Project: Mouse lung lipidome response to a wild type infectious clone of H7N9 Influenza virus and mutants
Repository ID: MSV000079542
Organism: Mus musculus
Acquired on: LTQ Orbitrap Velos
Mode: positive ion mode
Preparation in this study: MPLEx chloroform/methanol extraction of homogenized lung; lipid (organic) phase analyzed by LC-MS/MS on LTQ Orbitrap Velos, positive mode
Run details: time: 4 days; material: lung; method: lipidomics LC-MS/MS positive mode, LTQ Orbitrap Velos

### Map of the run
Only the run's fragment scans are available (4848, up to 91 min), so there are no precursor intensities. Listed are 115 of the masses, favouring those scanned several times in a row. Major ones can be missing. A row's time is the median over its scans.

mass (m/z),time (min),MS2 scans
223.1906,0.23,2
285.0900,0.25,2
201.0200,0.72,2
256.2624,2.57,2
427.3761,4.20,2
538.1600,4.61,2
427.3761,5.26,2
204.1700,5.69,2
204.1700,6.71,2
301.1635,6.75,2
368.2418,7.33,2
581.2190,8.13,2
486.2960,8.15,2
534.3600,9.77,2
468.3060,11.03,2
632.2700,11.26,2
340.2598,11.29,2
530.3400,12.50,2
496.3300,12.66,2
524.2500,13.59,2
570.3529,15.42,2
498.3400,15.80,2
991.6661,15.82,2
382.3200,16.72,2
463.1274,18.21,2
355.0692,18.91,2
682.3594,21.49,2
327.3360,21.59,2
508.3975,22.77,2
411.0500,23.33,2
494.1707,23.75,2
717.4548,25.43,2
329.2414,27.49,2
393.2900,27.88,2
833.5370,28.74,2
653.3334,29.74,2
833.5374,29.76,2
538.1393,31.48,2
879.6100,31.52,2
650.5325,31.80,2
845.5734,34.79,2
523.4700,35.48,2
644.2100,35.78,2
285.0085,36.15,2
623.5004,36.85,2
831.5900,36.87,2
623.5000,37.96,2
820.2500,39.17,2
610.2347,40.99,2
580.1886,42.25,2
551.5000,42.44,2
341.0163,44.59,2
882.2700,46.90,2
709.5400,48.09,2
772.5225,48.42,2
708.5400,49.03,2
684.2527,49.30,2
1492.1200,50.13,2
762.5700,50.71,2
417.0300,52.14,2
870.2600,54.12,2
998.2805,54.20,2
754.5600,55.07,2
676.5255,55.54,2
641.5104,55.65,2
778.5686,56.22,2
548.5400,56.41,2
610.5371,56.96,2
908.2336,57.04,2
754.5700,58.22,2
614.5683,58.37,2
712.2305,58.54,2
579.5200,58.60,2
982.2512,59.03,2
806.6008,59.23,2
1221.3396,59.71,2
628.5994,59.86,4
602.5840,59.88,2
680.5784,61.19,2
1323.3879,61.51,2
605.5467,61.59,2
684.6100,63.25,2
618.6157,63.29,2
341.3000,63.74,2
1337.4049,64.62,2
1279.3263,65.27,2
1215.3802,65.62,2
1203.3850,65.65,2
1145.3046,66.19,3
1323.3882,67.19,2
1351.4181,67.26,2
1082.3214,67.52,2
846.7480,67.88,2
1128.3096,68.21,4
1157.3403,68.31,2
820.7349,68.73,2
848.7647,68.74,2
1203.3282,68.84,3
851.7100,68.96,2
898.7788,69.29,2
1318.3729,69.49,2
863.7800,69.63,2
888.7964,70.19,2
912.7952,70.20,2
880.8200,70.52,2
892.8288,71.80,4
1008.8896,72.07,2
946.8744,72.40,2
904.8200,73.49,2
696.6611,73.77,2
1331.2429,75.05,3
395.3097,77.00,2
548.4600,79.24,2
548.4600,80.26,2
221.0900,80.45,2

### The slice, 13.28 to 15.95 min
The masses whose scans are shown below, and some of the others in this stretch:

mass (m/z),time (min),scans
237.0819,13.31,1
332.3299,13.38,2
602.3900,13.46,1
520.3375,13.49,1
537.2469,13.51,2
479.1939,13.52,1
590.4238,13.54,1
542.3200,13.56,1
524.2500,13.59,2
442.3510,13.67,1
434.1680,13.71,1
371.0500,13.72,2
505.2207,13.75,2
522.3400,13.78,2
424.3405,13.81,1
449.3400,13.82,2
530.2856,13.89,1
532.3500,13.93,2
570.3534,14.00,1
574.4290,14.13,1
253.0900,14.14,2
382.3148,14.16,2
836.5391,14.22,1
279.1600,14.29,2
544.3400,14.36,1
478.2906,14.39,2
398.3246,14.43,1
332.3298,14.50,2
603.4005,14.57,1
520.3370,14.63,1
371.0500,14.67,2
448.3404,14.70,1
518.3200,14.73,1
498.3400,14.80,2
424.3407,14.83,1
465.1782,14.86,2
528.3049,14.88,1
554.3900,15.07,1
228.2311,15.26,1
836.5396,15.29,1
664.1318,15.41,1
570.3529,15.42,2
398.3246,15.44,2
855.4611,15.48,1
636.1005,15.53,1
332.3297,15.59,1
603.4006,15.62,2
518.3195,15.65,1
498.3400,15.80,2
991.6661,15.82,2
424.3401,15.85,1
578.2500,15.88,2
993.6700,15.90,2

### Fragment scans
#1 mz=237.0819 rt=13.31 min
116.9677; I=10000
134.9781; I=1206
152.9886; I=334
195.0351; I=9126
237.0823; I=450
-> Reads as inorganic or metal-containing ion. Confidence 0.93.

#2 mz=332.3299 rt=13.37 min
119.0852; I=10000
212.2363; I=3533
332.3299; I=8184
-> The ion is C23H42N+. Confidence 1.00. Likely class: Benzene and substituted derivatives.
Peak formulas, by exact mass:
332.3299 C23H42N+ (precursor)
212.2363 C14H30N+
119.0852 C9H11+

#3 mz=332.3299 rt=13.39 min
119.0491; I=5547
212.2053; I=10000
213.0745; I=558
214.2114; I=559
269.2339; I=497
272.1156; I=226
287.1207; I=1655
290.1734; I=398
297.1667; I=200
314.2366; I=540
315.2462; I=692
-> The ion is C23H42N+. A better scan would help confirm this. Much of the strong signal is not assigned to this ion.

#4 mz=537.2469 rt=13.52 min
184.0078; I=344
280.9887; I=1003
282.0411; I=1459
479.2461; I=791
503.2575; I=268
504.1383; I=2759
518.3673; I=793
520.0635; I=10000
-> Reads as siloxane background ion. A better scan would help confirm this. Confidence 0.93.

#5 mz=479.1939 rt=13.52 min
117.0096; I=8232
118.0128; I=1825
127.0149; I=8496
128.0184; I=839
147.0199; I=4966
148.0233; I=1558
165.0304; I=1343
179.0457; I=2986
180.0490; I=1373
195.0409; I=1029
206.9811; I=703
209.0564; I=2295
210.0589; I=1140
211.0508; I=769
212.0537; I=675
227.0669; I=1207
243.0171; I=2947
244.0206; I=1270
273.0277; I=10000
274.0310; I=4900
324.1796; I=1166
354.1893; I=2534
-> Likely formula C21H36O8P2 ([M+H]+, ion C21H37O8P2+). A better scan would help confirm this. Confidence 0.74.
Peak formulas, by exact mass:
273.0277 C7H15O7P2+
243.0171 C6H13O6P2+
211.0508 C10H12O3P+
209.0564 C7H14O5P+
206.9811 C2H9O7P2+
195.0409 C6H12O5P+
179.0457 C6H12O4P+
165.0304 C5H10O4P+
147.0199 C5H8O3P+
127.0149 C2H8O4P+
Chance of each structure for C21H36O8P2 [M+H]+:
0.10 COP(=O)(OC)OCC1(CO)COP(Oc2ccc(C(C)(C)C)cc2C(C)(C)C)OC1 (in silico)
0.90 something else

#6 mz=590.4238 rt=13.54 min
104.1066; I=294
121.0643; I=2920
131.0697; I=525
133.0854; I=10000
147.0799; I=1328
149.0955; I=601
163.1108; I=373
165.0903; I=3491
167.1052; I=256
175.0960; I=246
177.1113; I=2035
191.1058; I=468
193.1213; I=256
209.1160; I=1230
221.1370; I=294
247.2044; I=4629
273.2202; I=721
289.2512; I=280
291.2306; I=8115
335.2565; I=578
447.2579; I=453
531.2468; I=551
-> [M+NH4]+ of C31H56O9; a weak lead is CCCCCCCCCc1ccc(OCCOCCOCCOCCOCCOCCOCCOCCO)cc1 or something close to it. Confidence 0.52. Likely class: Phenol ethers.
Peak formulas, by exact mass:
447.2579 C22H39O9+
291.2306 C19H31O2+
273.2202 C19H29O+
247.2044 C17H27O+
209.1160 C12H17O3+
191.1058 C12H15O2+
165.0903 C10H13O2+
149.0955 C10H13O+
147.0799 C10H11O+
131.0697 C6H11O3+
121.0643 C8H9O+
Chance of each structure for C31H56O9 [M+NH4]+:
0.23 CCCCCCCCCc1ccc(OCCOCCOCCOCCOCCOCCOCCOCCO)cc1
0.08 CCCCCCC(C)(C)c1ccc(OCCOCCOCCOCCOCCOCCOCCOCCO)cc1
0.04 CCCCC(CCCC)c1ccc(OCCOCCOCCOCCOCCOCCOCCOCCO)cc1
0.04 CCC(C)CCC(CC)c1ccc(OCCOCCOCCOCCOCCOCCOCCOCCO)cc1
0.61 something else

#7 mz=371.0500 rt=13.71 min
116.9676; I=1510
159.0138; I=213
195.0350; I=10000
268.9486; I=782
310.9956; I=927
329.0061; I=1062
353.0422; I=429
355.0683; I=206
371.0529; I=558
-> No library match. Ranked ion formulas (unconfirmed): C15H16FN2O4S2+ 0.36.

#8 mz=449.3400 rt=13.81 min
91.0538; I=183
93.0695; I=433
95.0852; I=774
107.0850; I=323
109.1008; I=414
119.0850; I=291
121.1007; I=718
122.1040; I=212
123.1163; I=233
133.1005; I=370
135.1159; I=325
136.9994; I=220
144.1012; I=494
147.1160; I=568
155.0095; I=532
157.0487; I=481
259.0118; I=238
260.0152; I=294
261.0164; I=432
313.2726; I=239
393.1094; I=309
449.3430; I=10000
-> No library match. No confident formula. Small ions: 147.1160 C11H15+, 135.1159 C10H15+, 133.1005 C10H13+, 123.1163 C9H15+, 121.1007 C9H13+, 119.0850 C9H11+, 109.1008 C8H13+, 107.0850 C8H11+, 95.0852 C7H11+, 93.0695 C7H9+, 91.0538 C7H7+.

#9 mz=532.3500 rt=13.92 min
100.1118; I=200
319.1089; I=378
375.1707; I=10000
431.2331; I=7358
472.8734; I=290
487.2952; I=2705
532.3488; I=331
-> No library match. Ranked ion formulas (unconfirmed): C31H51NO4P+ 0.67; C33H46N3O3+ 0.32. If right, neutral C31H50NO4P, [M+H]+. If C31H51NO4P+: peaks explained: 487.2952 C29H44O4P+, 431.2331 C25H36O4P+, 375.1707 C21H28O4P+.

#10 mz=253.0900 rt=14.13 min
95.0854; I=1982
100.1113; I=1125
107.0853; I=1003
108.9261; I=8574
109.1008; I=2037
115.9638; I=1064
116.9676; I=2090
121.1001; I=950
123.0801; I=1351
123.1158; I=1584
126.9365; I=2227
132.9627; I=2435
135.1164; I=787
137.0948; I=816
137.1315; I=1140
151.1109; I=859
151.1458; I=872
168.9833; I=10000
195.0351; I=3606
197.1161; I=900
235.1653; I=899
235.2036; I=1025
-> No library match. No confident formula. Small ions: 135.1164 C10H15+, 123.1158 C9H15+, 123.0801 C8H11O+, 121.1001 C9H13+, 109.1008 C8H13+, 107.0853 C8H11+, 95.0854 C7H11+.

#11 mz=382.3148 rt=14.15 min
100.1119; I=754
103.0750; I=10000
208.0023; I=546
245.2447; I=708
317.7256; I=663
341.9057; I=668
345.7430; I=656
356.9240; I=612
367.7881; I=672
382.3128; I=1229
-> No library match. No confident formula. Small ions: 103.0750 C5H11O2+, 100.1119 C6H14N+.

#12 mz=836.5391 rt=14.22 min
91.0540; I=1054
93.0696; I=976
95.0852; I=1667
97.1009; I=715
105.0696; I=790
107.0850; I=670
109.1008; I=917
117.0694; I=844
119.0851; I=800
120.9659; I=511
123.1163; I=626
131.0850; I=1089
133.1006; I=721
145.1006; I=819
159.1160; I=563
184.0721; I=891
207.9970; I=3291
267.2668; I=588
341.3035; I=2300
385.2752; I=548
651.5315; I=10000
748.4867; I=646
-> phosphatidylserine; PS 40:6; C46H78NO10P; [M+H]+. Sum composition; the individual chains are not resolved.
Peak formulas, by exact mass:
748.4867 C42H71NO8P+ (C4H8O2 lost)
341.3035 C21H41O3+
267.2668 C18H35O+
159.1160 C12H15+
145.1006 C11H13+
133.1006 C10H13+
131.0850 C10H11+
123.1163 C9H15+
119.0851 C9H11+
117.0694 C9H9+
109.1008 C8H13+
107.0850 C8H11+
105.0696 C8H9+
97.1009 C7H13+
95.0852 C7H11+
93.0696 C7H9+
91.0540 C7H7+

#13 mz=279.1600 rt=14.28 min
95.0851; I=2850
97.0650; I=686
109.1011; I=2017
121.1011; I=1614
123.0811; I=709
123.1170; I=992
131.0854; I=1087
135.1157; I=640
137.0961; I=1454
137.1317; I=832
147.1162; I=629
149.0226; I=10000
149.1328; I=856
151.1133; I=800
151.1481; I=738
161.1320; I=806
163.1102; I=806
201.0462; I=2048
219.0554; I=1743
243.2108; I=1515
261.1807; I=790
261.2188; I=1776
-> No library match. No confident formula. Small ions: 161.1320 C12H17+, 151.1481 C11H19+, 147.1162 C11H15+, 137.1317 C10H17+, 137.0961 C9H13O+, 135.1157 C10H15+, 131.0854 C10H11+, 123.1170 C9H15+, 121.1011 C9H13+, 109.1011 C8H13+, 97.0650 C6H9O+, 95.0851 C7H11+.

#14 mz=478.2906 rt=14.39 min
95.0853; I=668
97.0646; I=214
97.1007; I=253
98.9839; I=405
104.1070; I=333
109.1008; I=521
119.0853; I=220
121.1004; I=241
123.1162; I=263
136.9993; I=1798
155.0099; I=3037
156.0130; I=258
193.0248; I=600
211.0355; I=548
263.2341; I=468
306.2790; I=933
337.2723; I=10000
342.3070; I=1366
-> LPE 18:2, C23H44NO7P, [M+H]+; lysophosphatidylethanolamine by its class-specific fragments.
Peak formulas, by exact mass:
337.2723 C21H37O3+
306.2790 C20H36NO+
211.0355 C6H12O6P+
193.0248 C6H10O5P+
155.0099 C3H8O5P+
136.9993 C3H6O4P+
109.1008 C8H13+
98.9839 H4O4P+
95.0853 C7H11+

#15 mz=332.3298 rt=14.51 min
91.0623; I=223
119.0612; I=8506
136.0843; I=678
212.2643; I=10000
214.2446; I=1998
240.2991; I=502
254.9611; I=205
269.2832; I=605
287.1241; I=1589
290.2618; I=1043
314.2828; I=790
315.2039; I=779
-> The ion is C23H42N+. A better scan would help confirm this. Much of the strong signal is not assigned to this ion.

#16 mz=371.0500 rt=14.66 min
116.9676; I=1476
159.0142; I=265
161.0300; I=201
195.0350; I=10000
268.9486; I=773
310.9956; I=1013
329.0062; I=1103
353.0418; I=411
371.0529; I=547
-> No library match. Ranked ion formulas (unconfirmed): C15H16FN2O4S2+ 0.36.

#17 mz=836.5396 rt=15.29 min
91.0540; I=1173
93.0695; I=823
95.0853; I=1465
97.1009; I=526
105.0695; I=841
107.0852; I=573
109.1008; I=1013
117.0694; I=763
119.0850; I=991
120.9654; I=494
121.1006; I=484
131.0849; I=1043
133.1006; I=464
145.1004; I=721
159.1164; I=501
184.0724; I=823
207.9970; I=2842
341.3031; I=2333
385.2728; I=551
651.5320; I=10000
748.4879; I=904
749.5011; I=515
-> [M+H]+ of PS 40:6, C46H78NO10P (rule-based lipid annotation). Only the total of carbons and double bonds is known.
Peak formulas, by exact mass:
748.4879 C42H71NO8P+ (C4H8O2 lost)
385.2728 C25H37O3+
341.3031 C21H41O3+
159.1164 C12H15+
145.1004 C11H13+
133.1006 C10H13+
131.0849 C10H11+
121.1006 C9H13+
119.0850 C9H11+
117.0694 C9H9+
109.1008 C8H13+
107.0852 C8H11+
105.0695 C8H9+
97.1009 C7H13+
95.0853 C7H11+
93.0695 C7H9+
91.0540 C7H7+

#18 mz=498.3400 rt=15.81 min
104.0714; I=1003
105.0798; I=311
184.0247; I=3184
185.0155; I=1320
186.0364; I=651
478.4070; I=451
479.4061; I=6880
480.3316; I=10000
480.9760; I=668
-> Best ion formula, uncertain: C27H48NO7+.

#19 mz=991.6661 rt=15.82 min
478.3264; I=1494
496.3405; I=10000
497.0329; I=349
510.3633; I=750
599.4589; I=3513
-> The ion is C48H101N2O14P2+. A better scan would help confirm this. Confidence 0.97.
Peak formulas, by exact mass:
599.4589 C33H63N2O7+
510.3633 C25H52NO9+
496.3405 C31H46NO4+
478.3264 C24H49NO6P+

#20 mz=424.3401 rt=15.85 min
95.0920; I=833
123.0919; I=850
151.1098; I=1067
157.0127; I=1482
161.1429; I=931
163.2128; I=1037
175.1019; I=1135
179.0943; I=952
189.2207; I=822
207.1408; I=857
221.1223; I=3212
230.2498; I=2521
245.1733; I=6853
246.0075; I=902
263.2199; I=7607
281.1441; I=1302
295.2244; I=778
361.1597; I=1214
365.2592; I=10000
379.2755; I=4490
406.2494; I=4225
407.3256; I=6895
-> Best ion formula, uncertain: C25H46NO4+. A better scan would help confirm this.

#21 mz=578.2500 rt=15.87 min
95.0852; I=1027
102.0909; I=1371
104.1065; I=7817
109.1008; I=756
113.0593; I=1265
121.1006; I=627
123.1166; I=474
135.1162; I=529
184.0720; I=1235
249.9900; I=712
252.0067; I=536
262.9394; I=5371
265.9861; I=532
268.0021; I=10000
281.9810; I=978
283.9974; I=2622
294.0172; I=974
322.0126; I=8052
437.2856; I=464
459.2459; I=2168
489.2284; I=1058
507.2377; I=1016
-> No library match. No confident formula. Small ions: 135.1162 C10H15+, 121.1006 C9H13+, 113.0593 C6H9O2+, 109.1008 C8H13+, 104.1065 C5H14NO+, 102.0909 C5H12NO+, 95.0852 C7H11+.

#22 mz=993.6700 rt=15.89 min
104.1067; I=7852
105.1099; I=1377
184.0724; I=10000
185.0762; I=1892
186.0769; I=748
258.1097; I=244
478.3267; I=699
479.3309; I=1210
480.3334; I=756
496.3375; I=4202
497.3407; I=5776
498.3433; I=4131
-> Best ion formula, uncertain: C48H101N2O14P2+. What was isolated is the M+2 isotope of that ion. Confidence 0.63.

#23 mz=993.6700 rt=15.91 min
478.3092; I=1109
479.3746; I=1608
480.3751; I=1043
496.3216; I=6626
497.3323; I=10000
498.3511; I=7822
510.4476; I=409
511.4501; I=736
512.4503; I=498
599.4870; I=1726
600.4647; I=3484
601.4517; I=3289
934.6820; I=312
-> Best ion formula, uncertain: C48H101N2O14P2+. What was isolated is the M+2 isotope of that ion. Confidence 0.58.

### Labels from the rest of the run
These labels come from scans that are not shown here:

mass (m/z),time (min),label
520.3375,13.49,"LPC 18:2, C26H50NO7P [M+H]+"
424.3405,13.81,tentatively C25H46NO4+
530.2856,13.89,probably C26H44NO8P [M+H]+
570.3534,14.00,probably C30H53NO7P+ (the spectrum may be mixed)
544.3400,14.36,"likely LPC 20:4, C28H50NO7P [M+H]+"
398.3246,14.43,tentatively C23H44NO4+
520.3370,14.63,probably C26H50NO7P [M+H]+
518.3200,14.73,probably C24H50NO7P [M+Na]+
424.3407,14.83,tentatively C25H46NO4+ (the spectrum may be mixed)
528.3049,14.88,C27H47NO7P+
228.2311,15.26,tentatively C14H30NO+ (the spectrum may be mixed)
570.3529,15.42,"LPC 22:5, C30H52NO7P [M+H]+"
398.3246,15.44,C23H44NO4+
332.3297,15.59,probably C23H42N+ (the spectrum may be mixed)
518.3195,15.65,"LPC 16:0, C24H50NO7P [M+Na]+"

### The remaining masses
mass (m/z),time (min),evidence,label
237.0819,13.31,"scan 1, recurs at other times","probably an inorganic or metal-containing ion (perhaps background, or a peak's tail)"
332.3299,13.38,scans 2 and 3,C23H42N+
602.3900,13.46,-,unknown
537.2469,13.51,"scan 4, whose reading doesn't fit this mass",unknown
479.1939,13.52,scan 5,probably C21H36O8P2 [M+H]+
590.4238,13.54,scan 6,"tentatively CCCCCCCCCc1ccc(OCCOCCOCCOCCOCCOCCOCCOCCO)cc1 or an isomer, C31H56O9 [M+NH4]+, usually a lab contaminant"
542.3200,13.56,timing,probably [M+Na]+ of the molecule that gives 520.3375 (LPC 18:2)
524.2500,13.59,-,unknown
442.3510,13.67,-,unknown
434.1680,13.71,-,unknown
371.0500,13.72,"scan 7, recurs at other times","unknown (perhaps background, or a peak's tail)"
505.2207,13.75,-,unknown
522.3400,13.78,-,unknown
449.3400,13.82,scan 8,unknown
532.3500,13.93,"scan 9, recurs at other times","unknown (perhaps background, or a peak's tail)"
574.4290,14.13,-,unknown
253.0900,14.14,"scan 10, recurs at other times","unknown (perhaps background, or a peak's tail)"
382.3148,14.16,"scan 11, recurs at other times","unknown (perhaps background, or a peak's tail)"
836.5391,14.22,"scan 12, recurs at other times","PS 40:6, C46H78NO10P [M+H]+ (perhaps background, or a peak's tail)"
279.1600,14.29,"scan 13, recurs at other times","unknown (perhaps background, or a peak's tail)"
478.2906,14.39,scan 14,"LPE 18:2, C23H44NO7P [M+H]+"
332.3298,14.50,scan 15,probably C23H42N+ (the spectrum may be mixed)
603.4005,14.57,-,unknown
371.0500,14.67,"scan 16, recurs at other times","unknown (perhaps background, or a peak's tail)"
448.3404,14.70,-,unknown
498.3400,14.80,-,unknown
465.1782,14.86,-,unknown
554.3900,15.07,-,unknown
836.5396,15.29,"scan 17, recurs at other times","PS 40:6, C46H78NO10P [M+H]+ (perhaps background, or a peak's tail)"
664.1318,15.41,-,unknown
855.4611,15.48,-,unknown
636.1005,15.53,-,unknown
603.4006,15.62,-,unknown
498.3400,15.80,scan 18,tentatively C27H48NO7+
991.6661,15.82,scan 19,probably C48H101N2O14P2+
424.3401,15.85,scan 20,tentatively C25H46NO4+
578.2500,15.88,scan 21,unknown
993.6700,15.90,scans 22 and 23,perhaps an isotope peak of C48H101N2O14P2+

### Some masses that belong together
- At 13.49 min, 2 masses probably come from one molecule, LPC 18:2 (C26H50NO7P): 520.3375 [M+H]+ and 542.3200 [M+Na]+.